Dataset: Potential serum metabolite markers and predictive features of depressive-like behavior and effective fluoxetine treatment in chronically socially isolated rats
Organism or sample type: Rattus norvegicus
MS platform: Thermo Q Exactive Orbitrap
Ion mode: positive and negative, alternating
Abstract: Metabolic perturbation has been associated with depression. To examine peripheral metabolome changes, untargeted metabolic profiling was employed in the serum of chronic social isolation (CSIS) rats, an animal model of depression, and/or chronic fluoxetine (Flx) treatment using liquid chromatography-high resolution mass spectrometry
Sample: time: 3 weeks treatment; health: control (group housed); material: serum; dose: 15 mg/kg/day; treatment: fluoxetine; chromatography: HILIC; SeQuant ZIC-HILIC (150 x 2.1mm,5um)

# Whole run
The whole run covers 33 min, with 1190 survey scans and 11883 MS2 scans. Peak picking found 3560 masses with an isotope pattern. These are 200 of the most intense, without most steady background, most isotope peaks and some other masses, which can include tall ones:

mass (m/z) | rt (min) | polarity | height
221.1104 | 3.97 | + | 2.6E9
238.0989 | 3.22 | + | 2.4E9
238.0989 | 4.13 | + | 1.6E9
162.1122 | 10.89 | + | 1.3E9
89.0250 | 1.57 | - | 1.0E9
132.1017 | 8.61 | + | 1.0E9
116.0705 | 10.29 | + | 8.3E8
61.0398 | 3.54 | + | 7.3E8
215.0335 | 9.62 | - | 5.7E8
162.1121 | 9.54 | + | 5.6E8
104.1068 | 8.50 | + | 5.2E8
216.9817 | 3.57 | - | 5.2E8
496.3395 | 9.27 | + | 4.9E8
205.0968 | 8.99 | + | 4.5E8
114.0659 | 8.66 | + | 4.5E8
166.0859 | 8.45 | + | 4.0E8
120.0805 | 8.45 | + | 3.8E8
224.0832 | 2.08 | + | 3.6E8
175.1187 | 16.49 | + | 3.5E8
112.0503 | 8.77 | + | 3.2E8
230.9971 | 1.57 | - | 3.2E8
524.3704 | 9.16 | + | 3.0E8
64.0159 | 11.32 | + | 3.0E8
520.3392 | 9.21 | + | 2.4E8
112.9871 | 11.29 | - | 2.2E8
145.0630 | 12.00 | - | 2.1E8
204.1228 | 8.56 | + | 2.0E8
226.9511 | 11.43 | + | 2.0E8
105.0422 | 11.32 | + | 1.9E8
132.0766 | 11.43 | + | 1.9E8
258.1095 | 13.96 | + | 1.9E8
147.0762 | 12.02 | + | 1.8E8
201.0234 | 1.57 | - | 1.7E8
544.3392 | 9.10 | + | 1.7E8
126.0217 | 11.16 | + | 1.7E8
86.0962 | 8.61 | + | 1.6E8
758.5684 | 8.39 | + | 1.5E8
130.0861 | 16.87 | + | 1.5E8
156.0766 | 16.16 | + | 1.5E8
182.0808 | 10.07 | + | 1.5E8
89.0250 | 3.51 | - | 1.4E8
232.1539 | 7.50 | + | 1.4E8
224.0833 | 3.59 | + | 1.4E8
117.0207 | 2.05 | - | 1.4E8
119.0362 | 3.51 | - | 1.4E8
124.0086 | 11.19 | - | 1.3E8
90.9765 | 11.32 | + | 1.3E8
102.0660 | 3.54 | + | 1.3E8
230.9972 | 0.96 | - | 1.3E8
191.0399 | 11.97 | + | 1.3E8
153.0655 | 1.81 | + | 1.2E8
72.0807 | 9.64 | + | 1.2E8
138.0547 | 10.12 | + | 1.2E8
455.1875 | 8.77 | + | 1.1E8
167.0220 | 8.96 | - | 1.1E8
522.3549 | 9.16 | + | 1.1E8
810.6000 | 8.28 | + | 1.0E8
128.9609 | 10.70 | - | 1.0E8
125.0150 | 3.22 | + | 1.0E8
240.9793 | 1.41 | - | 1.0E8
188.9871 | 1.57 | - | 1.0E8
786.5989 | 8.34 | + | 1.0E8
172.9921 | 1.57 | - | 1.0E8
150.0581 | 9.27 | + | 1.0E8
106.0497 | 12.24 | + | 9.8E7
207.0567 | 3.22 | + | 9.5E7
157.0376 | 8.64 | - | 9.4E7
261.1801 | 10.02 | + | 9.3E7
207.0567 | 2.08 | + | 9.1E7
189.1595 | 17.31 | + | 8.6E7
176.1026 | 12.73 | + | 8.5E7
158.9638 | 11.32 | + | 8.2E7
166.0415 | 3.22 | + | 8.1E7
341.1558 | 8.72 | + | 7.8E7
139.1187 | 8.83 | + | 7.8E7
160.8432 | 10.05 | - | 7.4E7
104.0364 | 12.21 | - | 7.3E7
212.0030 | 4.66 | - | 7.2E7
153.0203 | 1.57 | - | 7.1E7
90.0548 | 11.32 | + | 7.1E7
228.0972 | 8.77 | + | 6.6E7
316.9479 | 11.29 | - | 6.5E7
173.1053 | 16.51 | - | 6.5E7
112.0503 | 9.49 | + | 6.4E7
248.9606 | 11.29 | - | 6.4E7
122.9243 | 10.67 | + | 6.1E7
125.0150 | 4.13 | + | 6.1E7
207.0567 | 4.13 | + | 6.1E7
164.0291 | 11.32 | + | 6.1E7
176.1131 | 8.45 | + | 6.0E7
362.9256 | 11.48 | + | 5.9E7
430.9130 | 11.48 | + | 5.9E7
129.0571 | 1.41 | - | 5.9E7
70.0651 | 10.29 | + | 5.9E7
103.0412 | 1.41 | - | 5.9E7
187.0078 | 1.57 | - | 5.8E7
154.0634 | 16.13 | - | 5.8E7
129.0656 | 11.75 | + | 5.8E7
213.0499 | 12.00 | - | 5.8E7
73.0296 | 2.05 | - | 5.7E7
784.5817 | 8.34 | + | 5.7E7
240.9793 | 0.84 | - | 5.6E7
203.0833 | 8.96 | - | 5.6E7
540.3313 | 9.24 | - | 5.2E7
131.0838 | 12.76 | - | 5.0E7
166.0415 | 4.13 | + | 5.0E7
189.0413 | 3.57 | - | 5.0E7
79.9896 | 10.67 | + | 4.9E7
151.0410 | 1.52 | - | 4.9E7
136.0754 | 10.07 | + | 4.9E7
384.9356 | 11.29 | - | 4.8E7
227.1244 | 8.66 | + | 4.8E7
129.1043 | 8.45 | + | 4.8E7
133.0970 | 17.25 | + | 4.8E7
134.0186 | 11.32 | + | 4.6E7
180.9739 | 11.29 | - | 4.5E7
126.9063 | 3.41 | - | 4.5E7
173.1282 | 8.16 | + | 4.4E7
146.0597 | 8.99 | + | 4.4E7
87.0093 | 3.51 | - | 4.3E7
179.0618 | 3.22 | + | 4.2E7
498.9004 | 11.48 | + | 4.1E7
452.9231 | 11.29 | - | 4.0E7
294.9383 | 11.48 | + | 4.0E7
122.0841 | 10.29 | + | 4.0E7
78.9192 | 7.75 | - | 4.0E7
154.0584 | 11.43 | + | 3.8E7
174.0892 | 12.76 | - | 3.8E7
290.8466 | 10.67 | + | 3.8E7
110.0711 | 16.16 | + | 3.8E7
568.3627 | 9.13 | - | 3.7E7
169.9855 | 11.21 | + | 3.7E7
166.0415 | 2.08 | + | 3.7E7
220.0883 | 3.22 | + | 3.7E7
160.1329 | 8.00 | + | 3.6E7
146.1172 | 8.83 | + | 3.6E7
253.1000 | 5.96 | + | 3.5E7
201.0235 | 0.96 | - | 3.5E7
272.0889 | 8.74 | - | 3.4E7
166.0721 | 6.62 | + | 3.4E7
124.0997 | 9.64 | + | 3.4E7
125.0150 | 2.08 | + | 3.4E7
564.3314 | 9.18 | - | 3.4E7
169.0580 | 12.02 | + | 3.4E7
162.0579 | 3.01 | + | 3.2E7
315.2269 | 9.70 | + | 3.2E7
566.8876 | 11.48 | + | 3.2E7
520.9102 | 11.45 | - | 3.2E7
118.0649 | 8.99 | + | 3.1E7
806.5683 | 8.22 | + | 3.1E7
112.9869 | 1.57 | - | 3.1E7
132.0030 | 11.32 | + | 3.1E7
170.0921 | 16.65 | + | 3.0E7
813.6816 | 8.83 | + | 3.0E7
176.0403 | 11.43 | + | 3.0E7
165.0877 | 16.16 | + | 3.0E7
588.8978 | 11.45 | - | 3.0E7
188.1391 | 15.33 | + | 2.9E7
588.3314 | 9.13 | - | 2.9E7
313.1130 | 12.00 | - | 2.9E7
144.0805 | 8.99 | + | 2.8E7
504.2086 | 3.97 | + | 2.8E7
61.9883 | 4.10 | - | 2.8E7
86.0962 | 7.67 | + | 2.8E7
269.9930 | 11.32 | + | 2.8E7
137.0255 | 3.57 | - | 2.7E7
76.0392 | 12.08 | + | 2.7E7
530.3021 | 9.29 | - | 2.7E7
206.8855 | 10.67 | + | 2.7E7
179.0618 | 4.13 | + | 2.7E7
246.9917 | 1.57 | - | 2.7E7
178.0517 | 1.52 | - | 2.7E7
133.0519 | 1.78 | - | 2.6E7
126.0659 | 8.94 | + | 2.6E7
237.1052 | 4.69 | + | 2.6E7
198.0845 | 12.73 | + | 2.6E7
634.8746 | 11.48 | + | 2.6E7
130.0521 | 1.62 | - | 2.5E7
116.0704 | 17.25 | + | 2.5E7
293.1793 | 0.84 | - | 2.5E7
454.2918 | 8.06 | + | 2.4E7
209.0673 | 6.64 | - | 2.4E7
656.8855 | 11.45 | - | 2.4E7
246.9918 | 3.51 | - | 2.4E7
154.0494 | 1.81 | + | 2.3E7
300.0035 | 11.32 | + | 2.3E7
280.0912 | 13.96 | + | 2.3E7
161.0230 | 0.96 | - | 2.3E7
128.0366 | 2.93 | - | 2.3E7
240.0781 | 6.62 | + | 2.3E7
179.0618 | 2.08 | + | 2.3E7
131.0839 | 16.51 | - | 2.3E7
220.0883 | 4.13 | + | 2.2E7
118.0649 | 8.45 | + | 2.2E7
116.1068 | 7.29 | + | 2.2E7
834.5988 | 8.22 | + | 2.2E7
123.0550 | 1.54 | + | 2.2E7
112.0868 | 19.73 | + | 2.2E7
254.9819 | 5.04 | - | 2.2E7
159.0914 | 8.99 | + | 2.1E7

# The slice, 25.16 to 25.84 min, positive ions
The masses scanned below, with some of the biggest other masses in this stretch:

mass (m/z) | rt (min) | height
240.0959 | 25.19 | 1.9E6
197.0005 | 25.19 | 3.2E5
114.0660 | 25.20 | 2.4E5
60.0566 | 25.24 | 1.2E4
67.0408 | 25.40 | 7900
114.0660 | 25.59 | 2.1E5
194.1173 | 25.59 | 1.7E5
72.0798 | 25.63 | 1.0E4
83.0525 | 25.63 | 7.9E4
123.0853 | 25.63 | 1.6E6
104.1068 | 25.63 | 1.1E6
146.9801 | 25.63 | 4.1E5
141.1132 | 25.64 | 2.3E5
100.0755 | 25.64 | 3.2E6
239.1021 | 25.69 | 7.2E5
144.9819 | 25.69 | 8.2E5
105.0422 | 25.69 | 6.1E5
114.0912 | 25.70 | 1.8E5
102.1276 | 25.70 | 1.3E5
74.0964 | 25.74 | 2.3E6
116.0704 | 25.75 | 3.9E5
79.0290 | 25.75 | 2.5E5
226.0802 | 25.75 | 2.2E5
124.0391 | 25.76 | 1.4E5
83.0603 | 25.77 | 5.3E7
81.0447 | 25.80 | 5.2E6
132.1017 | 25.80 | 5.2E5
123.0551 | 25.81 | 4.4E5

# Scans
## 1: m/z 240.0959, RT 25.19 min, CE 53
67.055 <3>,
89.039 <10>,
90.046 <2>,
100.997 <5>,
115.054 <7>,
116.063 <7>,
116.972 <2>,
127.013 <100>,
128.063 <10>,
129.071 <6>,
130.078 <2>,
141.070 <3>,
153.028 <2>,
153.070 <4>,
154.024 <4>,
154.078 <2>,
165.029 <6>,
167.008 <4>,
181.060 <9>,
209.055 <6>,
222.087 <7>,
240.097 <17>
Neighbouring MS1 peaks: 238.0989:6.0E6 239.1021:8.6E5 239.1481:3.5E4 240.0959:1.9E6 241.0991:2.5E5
The ion is C13H17ClNO+. What was isolated is the M+2 isotope of that ion.

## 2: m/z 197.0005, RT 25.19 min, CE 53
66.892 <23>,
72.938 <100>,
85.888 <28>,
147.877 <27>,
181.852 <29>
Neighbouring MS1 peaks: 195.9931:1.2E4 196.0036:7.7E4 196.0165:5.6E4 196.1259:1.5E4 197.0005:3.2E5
Likely inorganic or metal-containing ion.

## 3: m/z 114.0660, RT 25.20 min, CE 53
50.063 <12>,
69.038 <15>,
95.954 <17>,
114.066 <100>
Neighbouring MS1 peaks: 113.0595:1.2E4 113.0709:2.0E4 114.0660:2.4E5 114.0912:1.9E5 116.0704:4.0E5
Best ion formula, uncertain: C4H8N3O+. This scan alone may not settle the call.

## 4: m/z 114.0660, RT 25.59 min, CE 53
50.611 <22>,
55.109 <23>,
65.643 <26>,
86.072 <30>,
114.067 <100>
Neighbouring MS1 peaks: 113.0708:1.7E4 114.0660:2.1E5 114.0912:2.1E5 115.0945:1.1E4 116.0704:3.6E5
Best ion formula, uncertain: C4H8N3O+. This scan alone may not settle the call. The spectrum may be mixed.

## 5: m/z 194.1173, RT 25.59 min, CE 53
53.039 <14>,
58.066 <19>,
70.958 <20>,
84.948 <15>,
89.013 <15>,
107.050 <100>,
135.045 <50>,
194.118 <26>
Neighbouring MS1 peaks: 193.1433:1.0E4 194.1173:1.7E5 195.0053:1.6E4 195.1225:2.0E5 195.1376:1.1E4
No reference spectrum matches. Formula: undetermined. Precursor loses C3H9N to 135.045.

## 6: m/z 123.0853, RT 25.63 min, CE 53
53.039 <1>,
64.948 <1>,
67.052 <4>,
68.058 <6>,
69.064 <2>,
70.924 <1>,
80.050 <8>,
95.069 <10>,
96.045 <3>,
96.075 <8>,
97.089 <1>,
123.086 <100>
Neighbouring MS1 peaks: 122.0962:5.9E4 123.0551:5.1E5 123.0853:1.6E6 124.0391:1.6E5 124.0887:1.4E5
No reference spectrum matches. Formula: undetermined. Precursor loses HCN to 96.075.

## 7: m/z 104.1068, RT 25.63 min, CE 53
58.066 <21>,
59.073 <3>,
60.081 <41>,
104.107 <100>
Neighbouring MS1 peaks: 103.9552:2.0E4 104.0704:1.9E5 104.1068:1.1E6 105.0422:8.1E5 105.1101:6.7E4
[M]+ of C5H14NO; best candidate, uncertain: Choline, C[N+](C)(C)CCO. Likely class: Organonitrogen compounds.
Candidates for C5H14NO [M]+, with the chance of each:
  Choline, C[N+](C)(C)CCO, p=67%
  something else, p=33%

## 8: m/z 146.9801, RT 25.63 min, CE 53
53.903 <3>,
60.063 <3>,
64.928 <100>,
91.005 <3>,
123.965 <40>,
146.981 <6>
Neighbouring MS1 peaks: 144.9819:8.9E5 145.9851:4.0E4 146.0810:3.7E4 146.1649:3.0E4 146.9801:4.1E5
Likely inorganic or metal-containing ion.

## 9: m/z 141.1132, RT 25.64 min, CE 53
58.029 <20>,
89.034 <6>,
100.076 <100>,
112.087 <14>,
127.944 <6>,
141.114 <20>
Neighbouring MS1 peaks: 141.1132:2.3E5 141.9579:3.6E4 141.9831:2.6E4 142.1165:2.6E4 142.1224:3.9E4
Best ion formula, uncertain: C6H13N4+. Some main peaks are unassigned, so the spectrum may be mixed.

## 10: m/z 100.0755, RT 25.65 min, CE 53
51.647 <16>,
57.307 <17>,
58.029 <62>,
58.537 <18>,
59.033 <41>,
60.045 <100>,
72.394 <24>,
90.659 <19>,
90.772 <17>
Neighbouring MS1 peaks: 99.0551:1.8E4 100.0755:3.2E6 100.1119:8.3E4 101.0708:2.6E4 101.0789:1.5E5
The ion is C5H10NO+.

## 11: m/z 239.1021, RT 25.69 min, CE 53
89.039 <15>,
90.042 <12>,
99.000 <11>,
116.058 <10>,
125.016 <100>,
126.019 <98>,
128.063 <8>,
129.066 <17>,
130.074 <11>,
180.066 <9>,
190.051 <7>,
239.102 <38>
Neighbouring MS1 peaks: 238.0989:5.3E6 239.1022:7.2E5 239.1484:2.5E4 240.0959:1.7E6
The ion is C13H17ClNO+. What was isolated is the M+1 isotope of that ion.

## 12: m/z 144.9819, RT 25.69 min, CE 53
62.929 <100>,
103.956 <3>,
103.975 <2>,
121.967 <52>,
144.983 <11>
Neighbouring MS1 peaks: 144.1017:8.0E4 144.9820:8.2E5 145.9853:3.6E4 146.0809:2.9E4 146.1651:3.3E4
Likely inorganic or metal-containing ion.

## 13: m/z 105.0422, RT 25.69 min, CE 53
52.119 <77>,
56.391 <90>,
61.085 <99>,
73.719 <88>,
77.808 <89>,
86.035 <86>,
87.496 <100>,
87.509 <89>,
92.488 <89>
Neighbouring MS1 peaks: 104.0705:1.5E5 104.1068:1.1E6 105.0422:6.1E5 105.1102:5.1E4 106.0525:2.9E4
Best ion formula, uncertain: C4H6N2Na+. Another ion of the same compound would help confirm this. Some main peaks are unassigned, so the spectrum may be mixed.

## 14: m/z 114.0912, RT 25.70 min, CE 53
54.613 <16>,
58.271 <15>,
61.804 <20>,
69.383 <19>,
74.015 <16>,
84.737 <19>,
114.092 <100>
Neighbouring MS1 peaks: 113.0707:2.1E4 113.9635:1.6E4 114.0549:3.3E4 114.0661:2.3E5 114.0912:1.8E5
The ion is C6H12NO+. This scan alone may not settle the call. The spectrum may be mixed.

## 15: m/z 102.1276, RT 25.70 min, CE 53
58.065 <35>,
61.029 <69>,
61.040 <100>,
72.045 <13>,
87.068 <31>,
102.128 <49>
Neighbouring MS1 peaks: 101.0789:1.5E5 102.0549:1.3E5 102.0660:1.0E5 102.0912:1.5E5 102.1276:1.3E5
The ion is C6H16N+. Some main peaks are unassigned, so the spectrum may be mixed. The spectrum may be mixed.

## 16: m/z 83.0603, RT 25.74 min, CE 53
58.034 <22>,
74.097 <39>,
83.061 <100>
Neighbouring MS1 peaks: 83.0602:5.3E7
Best ion formula, uncertain: C4H7N2+. This scan alone may not settle the call.

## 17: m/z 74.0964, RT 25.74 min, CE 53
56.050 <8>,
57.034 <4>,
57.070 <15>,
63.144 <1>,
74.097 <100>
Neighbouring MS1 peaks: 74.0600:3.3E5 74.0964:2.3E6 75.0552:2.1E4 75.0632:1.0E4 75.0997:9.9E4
The ion is C4H12N+.

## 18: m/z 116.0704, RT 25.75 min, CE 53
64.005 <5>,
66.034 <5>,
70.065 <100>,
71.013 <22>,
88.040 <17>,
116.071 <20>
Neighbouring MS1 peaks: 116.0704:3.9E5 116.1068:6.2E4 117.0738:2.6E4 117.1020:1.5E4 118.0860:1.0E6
[M+H]+ of C5H9NO2; best candidate, uncertain: Proline, O=C(O)C1CCCN1. Likely class: Carboxylic acids and derivatives.
Candidates for C5H9NO2 [M+H]+, with the chance of each:
  Proline, O=C(O)C1CCCN1, p=59%
  something else, p=41%

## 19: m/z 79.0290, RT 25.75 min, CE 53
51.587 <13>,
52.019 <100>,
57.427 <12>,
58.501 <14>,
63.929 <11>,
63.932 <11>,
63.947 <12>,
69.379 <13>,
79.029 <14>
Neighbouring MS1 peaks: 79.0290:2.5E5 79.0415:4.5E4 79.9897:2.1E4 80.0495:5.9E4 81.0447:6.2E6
The ion is C4H3N2+. This scan alone may not settle the call.

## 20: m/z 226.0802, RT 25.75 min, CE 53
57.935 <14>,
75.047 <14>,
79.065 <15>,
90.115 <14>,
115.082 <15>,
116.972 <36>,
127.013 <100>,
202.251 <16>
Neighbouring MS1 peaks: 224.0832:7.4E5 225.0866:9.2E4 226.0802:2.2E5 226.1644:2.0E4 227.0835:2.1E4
The ion is C12H15ClNO+. What was isolated is the M+2 isotope of that ion.

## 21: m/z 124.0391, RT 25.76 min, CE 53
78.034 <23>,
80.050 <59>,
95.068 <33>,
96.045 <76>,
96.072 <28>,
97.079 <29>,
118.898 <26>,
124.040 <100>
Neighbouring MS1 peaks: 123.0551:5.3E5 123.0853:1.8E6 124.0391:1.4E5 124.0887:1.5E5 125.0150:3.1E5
[M+H]+ of C6H5NO2; best candidate, uncertain: nicotinic acid, O=C(O)c1cccnc1. Likely class: Pyridines and derivatives. The spectrum may be mixed.
Candidates for C6H5NO2 [M+H]+, with the chance of each:
  nicotinic acid, O=C(O)c1cccnc1, p=56%
  Isonicotinic acid, O=C(O)c1ccncc1, p=14%
  Picolinic acid, O=C(O)c1ccccn1, p=4%
  something else, p=26%

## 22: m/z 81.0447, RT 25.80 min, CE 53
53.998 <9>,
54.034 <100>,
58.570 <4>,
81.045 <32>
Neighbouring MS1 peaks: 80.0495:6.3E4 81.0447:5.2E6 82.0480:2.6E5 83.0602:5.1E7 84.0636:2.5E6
Likely formula C4H4N2 ([M+H]+, ion C4H5N2+).
Candidates for C4H4N2 [M+H]+, with the chance of each:
  Pyrimidine, c1cncnc1, p=29%
  Pyridazine, c1ccnnc1, p=7%
  Pyrazine, c1cnccn1, p=7%
  something else, p=57%

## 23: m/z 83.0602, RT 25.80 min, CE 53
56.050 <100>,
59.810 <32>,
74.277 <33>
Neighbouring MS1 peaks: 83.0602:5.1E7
Likely formula C4H6N2 ([M+H]+, ion C4H7N2+). This scan alone may not settle the call.
Candidates for C4H6N2 [M+H]+, with the chance of each:
  Fomepizole, Cc1cn[nH]c1, p=37%
  1-Methylimidazole, Cn1ccnc1, p=11%
  4-methylimidazole, Cc1cnc[nH]1, p=5%
  something else, p=47%

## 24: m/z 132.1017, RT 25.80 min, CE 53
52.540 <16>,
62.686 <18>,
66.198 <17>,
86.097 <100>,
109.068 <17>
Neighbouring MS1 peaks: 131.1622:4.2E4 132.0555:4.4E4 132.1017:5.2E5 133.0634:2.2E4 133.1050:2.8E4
Likely formula C6H13NO2 ([M+H]+, ion C6H14NO2+). Likely class: Carboxylic acids and derivatives. This scan alone may not settle the call.
Candidates for C6H13NO2 [M+H]+, with the chance of each:
  Isoleucine, CCC(C)C(N)C(=O)O, p=48%
  Leucine, CC(C)CC(N)C(=O)O, p=8%
  Norleucine, CCCCC(N)C(=O)O, p=3%
  something else, p=41%

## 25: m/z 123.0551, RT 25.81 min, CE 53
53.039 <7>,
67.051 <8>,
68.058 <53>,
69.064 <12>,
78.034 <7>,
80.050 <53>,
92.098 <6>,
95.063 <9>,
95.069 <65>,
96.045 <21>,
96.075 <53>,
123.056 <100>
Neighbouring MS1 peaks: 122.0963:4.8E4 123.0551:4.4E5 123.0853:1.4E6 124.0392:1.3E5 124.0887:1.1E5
The ion is C6H7N2O+. The spectrum may be mixed.

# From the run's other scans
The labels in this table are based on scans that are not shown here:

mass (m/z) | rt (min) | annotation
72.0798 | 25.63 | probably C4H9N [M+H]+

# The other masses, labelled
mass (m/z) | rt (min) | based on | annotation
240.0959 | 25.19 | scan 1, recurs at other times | perhaps an isotope peak of C13H17ClNO+ (perhaps background, or a peak's tail)
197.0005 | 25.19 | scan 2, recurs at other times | probably an inorganic or metal-containing ion (perhaps background, or a peak's tail)
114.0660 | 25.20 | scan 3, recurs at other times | tentatively C4H8N3O+ (perhaps background, or a peak's tail)
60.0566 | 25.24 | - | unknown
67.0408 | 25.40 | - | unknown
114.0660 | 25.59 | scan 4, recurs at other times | tentatively C4H8N3O+ (the spectrum may be mixed) (perhaps background, or a peak's tail)
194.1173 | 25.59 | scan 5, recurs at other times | unknown (perhaps background, or a peak's tail)
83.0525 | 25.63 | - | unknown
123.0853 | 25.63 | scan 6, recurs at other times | unknown (perhaps background, or a peak's tail)
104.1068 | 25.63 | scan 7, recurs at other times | tentatively Choline, C5H14NO [M]+ (perhaps background, or a peak's tail)
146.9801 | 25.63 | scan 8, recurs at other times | probably an inorganic or metal-containing ion (perhaps background, or a peak's tail)
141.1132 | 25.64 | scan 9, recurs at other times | tentatively C6H13N4+ (the spectrum may be mixed) (perhaps background, or a peak's tail)
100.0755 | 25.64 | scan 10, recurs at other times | C5H10NO+ (perhaps background, or a peak's tail)
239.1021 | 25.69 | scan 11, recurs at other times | perhaps an isotope peak of C13H17ClNO+ (perhaps background, or a peak's tail)
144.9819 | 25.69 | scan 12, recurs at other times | probably an inorganic or metal-containing ion (perhaps background, or a peak's tail)
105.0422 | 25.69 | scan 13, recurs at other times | tentatively C4H6N2Na+ (the spectrum may be mixed) (perhaps background, or a peak's tail)
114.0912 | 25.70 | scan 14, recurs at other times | probably C6H12NO+ (the spectrum may be mixed) (perhaps background, or a peak's tail)
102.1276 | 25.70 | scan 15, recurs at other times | probably C6H16N+ (the spectrum may be mixed) (perhaps background, or a peak's tail)
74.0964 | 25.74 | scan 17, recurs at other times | C4H12N+ (perhaps background, or a peak's tail)
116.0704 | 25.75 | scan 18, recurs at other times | tentatively Proline, C5H9NO2 [M+H]+ (perhaps background, or a peak's tail)
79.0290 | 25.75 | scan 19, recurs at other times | probably C4H3N2+ (perhaps background, or a peak's tail)
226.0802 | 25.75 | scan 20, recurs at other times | perhaps an isotope peak of C12H15ClNO+ (perhaps background, or a peak's tail)
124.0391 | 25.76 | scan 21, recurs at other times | tentatively nicotinic acid, C6H5NO2 [M+H]+ (the spectrum may be mixed) (perhaps background, or a peak's tail)
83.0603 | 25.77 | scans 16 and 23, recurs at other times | probably C4H6N2 [M+H]+ (perhaps background, or a peak's tail)
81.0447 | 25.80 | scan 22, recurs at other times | probably C4H4N2 [M+H]+ (perhaps background, or a peak's tail)
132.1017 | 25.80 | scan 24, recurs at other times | probably C6H13NO2 [M+H]+ (perhaps background, or a peak's tail)
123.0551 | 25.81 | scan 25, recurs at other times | probably C6H7N2O+ (the spectrum may be mixed) (perhaps background, or a peak's tail)